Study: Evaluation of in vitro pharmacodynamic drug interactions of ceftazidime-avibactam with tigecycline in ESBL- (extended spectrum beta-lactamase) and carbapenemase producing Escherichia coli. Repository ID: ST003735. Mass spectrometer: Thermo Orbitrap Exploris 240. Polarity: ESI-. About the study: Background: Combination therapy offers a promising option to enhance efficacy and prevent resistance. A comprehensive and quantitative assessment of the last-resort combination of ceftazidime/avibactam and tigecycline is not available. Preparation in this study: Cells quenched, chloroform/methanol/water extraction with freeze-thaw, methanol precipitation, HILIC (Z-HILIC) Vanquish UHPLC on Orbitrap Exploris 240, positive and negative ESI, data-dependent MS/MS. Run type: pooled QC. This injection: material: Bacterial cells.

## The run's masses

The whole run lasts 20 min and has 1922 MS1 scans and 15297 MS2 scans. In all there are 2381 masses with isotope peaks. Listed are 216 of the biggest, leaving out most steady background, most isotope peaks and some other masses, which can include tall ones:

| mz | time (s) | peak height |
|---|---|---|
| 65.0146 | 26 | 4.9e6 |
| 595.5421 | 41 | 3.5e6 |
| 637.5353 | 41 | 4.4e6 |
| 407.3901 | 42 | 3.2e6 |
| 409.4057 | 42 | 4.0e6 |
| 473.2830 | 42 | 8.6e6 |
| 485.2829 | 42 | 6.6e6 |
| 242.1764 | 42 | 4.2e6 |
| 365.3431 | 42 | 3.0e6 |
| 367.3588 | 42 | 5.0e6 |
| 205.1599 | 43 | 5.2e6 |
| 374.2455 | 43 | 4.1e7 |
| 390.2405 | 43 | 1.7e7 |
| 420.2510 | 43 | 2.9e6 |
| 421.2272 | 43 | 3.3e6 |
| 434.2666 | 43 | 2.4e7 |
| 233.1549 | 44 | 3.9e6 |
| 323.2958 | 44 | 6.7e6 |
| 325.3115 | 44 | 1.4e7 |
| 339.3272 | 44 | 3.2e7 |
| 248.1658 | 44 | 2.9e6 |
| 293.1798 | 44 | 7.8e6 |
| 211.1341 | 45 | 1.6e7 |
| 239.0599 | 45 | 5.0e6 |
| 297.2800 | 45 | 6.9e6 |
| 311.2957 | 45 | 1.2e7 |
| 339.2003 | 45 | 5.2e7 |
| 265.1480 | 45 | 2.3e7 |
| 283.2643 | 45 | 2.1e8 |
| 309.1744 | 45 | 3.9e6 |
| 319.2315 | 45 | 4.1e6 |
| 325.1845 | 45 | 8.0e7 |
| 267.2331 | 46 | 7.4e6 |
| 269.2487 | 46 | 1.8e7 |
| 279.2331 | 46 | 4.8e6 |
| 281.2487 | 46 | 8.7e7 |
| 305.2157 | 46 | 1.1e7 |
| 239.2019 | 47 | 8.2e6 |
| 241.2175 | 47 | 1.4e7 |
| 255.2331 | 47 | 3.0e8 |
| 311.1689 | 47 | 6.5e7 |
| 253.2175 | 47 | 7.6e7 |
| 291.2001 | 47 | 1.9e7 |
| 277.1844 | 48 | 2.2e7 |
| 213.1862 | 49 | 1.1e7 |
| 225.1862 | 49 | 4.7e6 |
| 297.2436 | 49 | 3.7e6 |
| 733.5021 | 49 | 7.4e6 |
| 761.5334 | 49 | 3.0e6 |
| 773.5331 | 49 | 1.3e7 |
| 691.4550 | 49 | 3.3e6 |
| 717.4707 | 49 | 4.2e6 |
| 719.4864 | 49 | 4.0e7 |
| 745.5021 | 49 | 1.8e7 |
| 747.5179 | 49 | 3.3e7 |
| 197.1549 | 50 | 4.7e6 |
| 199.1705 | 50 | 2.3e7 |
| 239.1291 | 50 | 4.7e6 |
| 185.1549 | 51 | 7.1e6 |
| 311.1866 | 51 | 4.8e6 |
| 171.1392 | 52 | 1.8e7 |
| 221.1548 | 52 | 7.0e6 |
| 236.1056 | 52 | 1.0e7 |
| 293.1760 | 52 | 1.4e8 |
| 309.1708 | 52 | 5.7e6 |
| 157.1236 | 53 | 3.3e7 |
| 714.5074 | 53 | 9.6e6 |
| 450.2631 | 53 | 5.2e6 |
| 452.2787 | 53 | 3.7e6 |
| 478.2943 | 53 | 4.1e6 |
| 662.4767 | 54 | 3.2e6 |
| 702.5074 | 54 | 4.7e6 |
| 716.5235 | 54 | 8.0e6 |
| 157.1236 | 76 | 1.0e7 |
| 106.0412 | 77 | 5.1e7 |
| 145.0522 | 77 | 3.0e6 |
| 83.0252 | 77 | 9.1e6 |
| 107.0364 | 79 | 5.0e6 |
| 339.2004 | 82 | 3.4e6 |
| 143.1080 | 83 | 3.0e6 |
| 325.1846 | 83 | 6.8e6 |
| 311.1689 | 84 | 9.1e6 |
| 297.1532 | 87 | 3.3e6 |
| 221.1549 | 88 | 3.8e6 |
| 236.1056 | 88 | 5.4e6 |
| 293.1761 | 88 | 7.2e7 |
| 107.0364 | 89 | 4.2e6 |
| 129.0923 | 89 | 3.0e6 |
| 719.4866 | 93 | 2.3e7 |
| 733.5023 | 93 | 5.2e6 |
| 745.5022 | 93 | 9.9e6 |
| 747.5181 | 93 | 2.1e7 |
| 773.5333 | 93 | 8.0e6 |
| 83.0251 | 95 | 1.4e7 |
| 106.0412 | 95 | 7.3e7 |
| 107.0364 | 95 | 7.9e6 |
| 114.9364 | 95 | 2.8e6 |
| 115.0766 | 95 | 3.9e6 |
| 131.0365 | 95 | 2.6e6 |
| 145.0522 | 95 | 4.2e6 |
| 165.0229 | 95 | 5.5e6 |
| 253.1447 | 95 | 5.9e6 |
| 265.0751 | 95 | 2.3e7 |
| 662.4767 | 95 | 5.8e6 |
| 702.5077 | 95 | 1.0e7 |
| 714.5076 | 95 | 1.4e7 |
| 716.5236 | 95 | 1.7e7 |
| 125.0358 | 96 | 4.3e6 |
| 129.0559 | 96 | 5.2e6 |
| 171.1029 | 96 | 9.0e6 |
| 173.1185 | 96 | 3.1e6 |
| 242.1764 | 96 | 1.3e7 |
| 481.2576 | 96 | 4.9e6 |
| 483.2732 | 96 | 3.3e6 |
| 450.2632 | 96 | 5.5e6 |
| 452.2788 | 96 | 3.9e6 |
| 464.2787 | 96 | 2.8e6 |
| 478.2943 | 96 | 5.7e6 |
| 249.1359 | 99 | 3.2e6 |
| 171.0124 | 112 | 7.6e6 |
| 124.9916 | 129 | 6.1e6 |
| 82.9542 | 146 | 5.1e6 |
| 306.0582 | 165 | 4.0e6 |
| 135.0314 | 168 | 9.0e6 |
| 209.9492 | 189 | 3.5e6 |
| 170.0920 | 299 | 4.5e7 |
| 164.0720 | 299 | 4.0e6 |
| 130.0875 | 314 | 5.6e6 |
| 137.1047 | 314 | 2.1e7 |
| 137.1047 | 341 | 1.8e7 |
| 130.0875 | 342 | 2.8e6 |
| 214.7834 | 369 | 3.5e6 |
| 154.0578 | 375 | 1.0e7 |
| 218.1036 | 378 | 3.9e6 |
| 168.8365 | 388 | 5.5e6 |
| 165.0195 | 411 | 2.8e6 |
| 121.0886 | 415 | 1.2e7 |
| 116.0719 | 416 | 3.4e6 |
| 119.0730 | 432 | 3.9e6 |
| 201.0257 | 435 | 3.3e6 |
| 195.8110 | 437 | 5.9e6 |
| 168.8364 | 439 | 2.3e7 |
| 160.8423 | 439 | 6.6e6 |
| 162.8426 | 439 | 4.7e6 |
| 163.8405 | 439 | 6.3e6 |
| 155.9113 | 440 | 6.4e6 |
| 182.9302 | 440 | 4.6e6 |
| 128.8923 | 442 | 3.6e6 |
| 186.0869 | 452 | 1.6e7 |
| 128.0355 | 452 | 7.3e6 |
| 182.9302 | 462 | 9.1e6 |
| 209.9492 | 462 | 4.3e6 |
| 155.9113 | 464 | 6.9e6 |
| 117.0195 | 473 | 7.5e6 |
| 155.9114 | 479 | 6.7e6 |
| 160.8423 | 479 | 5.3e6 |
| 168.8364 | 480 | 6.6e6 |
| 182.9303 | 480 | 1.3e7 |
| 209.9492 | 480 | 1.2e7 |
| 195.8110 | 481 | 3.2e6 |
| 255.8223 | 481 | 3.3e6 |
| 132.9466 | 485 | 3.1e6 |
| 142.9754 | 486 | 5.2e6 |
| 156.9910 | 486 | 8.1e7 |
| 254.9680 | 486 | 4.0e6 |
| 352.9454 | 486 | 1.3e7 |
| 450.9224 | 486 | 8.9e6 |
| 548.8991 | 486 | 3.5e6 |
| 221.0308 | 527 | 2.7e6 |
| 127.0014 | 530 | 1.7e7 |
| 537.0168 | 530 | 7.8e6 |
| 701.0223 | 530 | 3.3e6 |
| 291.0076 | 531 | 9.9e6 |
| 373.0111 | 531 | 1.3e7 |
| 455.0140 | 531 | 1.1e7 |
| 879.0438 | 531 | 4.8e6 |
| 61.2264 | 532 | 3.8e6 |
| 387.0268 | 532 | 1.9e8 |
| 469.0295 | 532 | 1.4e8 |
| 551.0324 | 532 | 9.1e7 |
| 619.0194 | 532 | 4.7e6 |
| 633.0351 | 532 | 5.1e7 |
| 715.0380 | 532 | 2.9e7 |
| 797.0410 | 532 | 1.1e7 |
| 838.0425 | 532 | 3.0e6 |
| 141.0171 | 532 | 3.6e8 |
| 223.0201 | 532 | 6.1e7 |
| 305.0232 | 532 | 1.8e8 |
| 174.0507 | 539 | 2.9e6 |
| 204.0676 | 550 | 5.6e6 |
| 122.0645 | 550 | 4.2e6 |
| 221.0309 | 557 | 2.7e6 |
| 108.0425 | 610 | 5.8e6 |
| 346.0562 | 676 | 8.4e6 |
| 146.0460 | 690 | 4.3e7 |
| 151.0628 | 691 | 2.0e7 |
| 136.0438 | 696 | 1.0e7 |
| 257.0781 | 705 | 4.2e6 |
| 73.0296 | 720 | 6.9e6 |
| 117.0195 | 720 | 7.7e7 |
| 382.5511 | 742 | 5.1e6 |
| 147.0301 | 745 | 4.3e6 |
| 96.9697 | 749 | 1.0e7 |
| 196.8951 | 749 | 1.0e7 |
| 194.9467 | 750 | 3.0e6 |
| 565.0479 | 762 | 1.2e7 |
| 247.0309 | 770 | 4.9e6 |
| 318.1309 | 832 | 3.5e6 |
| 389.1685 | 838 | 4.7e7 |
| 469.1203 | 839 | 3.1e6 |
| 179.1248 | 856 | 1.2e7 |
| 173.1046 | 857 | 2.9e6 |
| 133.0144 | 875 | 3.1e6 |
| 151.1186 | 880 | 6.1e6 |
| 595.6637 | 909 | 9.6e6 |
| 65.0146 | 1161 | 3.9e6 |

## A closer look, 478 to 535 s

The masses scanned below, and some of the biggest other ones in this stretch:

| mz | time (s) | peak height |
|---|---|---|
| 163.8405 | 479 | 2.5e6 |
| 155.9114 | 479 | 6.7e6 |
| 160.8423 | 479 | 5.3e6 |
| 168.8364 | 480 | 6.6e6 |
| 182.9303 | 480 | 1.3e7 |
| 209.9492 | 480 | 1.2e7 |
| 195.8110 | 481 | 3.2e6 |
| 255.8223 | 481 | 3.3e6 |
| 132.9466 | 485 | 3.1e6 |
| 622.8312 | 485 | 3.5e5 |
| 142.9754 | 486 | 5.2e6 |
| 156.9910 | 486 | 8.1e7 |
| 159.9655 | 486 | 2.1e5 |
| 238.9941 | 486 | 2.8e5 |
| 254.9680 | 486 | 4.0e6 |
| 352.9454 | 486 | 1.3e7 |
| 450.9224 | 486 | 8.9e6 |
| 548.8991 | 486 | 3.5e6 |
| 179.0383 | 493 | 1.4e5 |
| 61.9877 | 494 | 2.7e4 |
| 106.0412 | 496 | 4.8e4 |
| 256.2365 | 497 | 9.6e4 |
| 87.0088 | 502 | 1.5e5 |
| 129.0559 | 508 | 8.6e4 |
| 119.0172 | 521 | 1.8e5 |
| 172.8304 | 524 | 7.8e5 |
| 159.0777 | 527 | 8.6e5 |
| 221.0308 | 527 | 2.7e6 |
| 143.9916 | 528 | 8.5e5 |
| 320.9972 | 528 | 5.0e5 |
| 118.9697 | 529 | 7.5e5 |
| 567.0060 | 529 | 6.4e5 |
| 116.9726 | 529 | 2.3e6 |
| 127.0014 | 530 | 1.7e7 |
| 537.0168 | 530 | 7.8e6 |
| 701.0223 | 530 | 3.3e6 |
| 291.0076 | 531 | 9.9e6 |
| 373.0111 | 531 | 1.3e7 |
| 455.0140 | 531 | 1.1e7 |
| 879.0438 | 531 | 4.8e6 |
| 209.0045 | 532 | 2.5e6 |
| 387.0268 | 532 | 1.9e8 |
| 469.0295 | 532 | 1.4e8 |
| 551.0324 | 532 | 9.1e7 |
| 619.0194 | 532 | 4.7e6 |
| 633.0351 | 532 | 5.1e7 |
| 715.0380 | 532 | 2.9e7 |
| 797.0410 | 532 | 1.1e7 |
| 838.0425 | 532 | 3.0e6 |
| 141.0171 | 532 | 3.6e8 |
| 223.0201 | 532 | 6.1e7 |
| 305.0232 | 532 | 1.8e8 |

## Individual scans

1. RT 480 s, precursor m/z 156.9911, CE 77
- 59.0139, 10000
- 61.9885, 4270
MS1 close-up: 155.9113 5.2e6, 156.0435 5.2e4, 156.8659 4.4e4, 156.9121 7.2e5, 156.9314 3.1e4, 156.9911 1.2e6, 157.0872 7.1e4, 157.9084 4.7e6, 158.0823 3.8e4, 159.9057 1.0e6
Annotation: Neutral losses: H3PO4 to 59.0139.

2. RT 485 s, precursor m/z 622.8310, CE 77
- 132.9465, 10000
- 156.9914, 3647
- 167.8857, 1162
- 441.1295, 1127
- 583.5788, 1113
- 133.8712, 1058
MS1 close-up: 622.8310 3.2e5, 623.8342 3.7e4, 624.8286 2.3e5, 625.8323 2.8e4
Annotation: Reads as inorganic or metal-containing ion. Estimated probability 0.65.

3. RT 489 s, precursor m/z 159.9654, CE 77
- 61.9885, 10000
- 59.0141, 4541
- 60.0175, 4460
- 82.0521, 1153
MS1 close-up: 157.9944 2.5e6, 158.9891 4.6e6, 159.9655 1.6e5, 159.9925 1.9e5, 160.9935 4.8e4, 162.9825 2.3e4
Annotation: Reads as salt cluster ion (C2H3NO5K-). Estimated probability 0.97. The spectrum may be mixed.

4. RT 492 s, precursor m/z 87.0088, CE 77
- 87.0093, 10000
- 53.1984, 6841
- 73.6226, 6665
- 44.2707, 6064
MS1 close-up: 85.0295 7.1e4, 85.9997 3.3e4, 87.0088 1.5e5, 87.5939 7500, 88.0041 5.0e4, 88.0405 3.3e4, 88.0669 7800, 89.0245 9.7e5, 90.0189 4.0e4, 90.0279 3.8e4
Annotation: Best ion formula, uncertain: C3H3O3-. A better scan would help confirm this. Some main peaks are unassigned, so the spectrum may be mixed.

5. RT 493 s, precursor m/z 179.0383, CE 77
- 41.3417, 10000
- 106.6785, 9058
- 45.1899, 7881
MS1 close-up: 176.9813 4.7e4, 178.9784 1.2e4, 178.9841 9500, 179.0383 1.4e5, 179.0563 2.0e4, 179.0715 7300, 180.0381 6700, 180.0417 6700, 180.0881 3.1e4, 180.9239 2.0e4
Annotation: Best ion formula, uncertain: C6H11O4S-. This ion alone may not settle the call. Some main peaks are unassigned, so the spectrum may be mixed.

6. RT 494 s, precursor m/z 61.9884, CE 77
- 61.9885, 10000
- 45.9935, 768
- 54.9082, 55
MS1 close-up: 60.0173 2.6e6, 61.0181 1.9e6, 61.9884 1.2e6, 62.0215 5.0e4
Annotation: Composition NO3-; not identified further. Possibly formed in the source.

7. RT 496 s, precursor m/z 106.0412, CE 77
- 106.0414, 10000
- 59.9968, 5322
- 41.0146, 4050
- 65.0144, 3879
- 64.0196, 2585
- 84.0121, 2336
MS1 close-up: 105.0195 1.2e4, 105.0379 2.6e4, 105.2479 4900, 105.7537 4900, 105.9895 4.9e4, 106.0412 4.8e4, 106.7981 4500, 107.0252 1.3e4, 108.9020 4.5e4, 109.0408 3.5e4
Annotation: Ion C5H4N3-, likely [M-H]- of C5H5N3; structure open. Estimated probability 0.91. The spectrum may be mixed.
Peak formulas, by exact mass:
  64.0196 = C4H2N-
  65.0144 = C3HN2-
  106.0414 = C5H4N3- precursor

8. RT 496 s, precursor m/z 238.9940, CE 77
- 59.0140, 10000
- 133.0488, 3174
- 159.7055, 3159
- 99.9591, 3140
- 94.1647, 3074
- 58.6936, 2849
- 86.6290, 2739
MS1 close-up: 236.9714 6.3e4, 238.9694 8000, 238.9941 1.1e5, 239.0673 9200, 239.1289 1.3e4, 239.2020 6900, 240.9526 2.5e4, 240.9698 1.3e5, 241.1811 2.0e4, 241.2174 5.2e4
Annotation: Best ion formula, uncertain: C11H8ClO2S-. Some main peaks are unassigned, so the spectrum may be mixed.

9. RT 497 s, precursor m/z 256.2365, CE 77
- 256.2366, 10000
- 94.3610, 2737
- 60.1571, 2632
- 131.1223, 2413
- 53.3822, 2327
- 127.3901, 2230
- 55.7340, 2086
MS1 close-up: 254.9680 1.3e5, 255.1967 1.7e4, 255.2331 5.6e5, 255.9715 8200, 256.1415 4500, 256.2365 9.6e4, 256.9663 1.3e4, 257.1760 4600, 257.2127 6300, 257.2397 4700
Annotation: Composition C16H31O2-; not identified further. The selected precursor is its M+1 isotope peak.

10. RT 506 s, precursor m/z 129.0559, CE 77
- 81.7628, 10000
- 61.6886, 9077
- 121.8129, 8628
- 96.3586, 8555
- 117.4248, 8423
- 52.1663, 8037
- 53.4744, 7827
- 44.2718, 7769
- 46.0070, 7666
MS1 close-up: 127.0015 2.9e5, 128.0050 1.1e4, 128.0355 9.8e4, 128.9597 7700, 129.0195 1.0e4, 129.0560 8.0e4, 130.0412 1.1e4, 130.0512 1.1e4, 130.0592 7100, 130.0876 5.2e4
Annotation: Composition C6H9O3-; not identified further. A better scan would help confirm this. Some main peaks are unassigned, so the spectrum may be mixed.

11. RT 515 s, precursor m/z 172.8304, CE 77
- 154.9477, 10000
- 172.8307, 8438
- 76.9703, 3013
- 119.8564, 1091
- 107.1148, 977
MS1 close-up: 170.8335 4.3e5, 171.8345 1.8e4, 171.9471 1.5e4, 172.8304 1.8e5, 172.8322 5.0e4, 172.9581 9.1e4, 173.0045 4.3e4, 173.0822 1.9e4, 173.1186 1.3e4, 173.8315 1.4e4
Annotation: Reads as inorganic or metal-containing ion. Estimated probability 0.65. The spectrum may be mixed.

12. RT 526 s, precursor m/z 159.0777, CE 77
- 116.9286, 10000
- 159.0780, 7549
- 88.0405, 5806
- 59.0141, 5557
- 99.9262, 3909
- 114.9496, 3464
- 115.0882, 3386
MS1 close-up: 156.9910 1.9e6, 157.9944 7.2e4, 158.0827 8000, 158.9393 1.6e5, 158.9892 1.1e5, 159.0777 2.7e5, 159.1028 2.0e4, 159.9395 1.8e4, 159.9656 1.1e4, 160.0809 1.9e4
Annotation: Composition C6H11N2O3-; not identified further. The spectrum may be mixed.

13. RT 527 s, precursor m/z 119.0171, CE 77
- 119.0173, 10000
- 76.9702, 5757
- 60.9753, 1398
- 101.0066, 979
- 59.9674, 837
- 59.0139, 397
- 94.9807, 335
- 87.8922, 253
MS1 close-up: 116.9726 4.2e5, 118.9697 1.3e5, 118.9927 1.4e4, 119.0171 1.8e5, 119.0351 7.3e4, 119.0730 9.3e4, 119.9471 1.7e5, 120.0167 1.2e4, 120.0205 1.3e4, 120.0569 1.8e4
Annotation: Best ion formula, uncertain: C4H7O2S-. Estimated probability 0.51. The spectrum may be mixed.
Peak formulas, by exact mass:
  59.0139 = C2H3O2-
  60.9753 = CHOS-
  76.9702 = CHO2S-
  101.0066 = C4H5OS-
  119.0173 = C4H7O2S- precursor

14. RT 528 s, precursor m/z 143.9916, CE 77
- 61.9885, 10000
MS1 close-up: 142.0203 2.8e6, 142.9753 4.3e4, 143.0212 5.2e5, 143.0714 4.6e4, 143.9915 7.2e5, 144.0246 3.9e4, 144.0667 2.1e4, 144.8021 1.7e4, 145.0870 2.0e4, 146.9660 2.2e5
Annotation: Reads as salt cluster ion (C2H3NO5Na-). Estimated probability 0.97.

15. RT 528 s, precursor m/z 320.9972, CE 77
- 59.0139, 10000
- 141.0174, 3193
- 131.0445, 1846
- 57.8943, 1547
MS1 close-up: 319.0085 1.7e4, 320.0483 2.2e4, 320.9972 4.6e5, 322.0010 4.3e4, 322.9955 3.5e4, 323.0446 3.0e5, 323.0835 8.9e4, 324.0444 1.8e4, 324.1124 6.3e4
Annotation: Reads as salt cluster ion (C8H12O8Na2K-). A better scan would help confirm this. Estimated probability 0.95.

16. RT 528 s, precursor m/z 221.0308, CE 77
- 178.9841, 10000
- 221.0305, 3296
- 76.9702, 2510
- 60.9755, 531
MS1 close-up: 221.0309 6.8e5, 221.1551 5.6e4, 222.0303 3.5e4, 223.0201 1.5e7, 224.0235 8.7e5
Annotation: Reads as inorganic or metal-containing ion. Estimated probability 0.80.

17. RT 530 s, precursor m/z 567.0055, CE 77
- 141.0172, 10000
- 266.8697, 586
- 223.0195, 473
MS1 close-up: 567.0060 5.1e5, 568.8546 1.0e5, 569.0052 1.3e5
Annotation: Best ion formula, uncertain: C11H18N6O15P3-. Estimated probability 0.54.
Ranked candidates for C10H17N6O13P3 [M+HCOO]-:
  5'-Guanylyl imidodiphosphate, N=c1nc(O)c2ncn(C3OC(COP(=O)(O)OP(=O)(O)NP(=O)(O)O)C(O)C3O)c2[nH]1: 0.37
  not listed: 0.63

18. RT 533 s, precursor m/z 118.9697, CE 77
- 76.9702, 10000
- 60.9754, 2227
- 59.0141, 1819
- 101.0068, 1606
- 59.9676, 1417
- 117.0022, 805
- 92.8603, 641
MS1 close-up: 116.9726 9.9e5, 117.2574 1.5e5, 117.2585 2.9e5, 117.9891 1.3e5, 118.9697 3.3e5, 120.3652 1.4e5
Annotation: Reads as inorganic or metal-containing ion. Estimated probability 0.80.

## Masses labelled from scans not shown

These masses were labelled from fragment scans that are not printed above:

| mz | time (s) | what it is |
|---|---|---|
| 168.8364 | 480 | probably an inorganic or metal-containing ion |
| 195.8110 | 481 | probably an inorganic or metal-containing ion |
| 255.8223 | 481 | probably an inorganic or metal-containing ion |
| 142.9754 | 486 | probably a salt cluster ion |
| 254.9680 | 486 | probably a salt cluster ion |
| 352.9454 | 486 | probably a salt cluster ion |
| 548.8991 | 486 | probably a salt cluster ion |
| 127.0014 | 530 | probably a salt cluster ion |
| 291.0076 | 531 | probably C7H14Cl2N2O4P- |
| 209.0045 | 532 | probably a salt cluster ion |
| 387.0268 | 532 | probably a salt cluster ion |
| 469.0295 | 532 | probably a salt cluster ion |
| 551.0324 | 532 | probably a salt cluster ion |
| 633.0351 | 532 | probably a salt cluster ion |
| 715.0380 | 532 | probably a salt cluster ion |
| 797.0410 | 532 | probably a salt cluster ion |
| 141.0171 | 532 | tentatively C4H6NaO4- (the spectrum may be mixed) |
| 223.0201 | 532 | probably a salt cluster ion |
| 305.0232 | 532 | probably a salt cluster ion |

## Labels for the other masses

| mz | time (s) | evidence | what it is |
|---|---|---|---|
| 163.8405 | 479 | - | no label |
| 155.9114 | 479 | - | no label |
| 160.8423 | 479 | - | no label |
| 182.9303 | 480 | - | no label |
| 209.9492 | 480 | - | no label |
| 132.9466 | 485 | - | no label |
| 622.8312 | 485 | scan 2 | probably an inorganic or metal-containing ion |
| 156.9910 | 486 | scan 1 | no label |
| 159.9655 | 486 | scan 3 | probably a salt cluster ion |
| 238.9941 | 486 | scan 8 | tentatively C11H8ClO2S- (the spectrum may be mixed) |
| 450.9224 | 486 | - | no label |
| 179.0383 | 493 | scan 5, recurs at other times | tentatively C6H11O4S- (the spectrum may be mixed) (perhaps background, or a peak's tail) |
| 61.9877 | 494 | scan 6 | probably NO3- |
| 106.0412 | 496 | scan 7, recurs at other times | probably C5H5N3 [M-H]- (the spectrum may be mixed) (perhaps background, or a peak's tail) |
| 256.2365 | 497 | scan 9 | perhaps an isotope peak of C16H31O2- |
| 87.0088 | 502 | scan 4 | tentatively C3H3O3- (the spectrum may be mixed) |
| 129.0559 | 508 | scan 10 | probably C6H9O3- (the spectrum may be mixed) |
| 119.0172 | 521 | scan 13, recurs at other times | tentatively C4H7O2S- (the spectrum may be mixed) (perhaps background, or a peak's tail) |
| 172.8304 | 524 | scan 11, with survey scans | probably an isotope peak of 170.8335 |
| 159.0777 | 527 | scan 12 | probably C6H11N2O3- (the spectrum may be mixed) |
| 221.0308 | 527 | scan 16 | probably an inorganic or metal-containing ion |
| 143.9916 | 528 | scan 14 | probably a salt cluster ion |
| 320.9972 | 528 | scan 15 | probably a salt cluster ion |
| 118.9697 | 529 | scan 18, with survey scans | probably an isotope peak of 116.9726 |
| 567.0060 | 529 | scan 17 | tentatively C11H18N6O15P3- |
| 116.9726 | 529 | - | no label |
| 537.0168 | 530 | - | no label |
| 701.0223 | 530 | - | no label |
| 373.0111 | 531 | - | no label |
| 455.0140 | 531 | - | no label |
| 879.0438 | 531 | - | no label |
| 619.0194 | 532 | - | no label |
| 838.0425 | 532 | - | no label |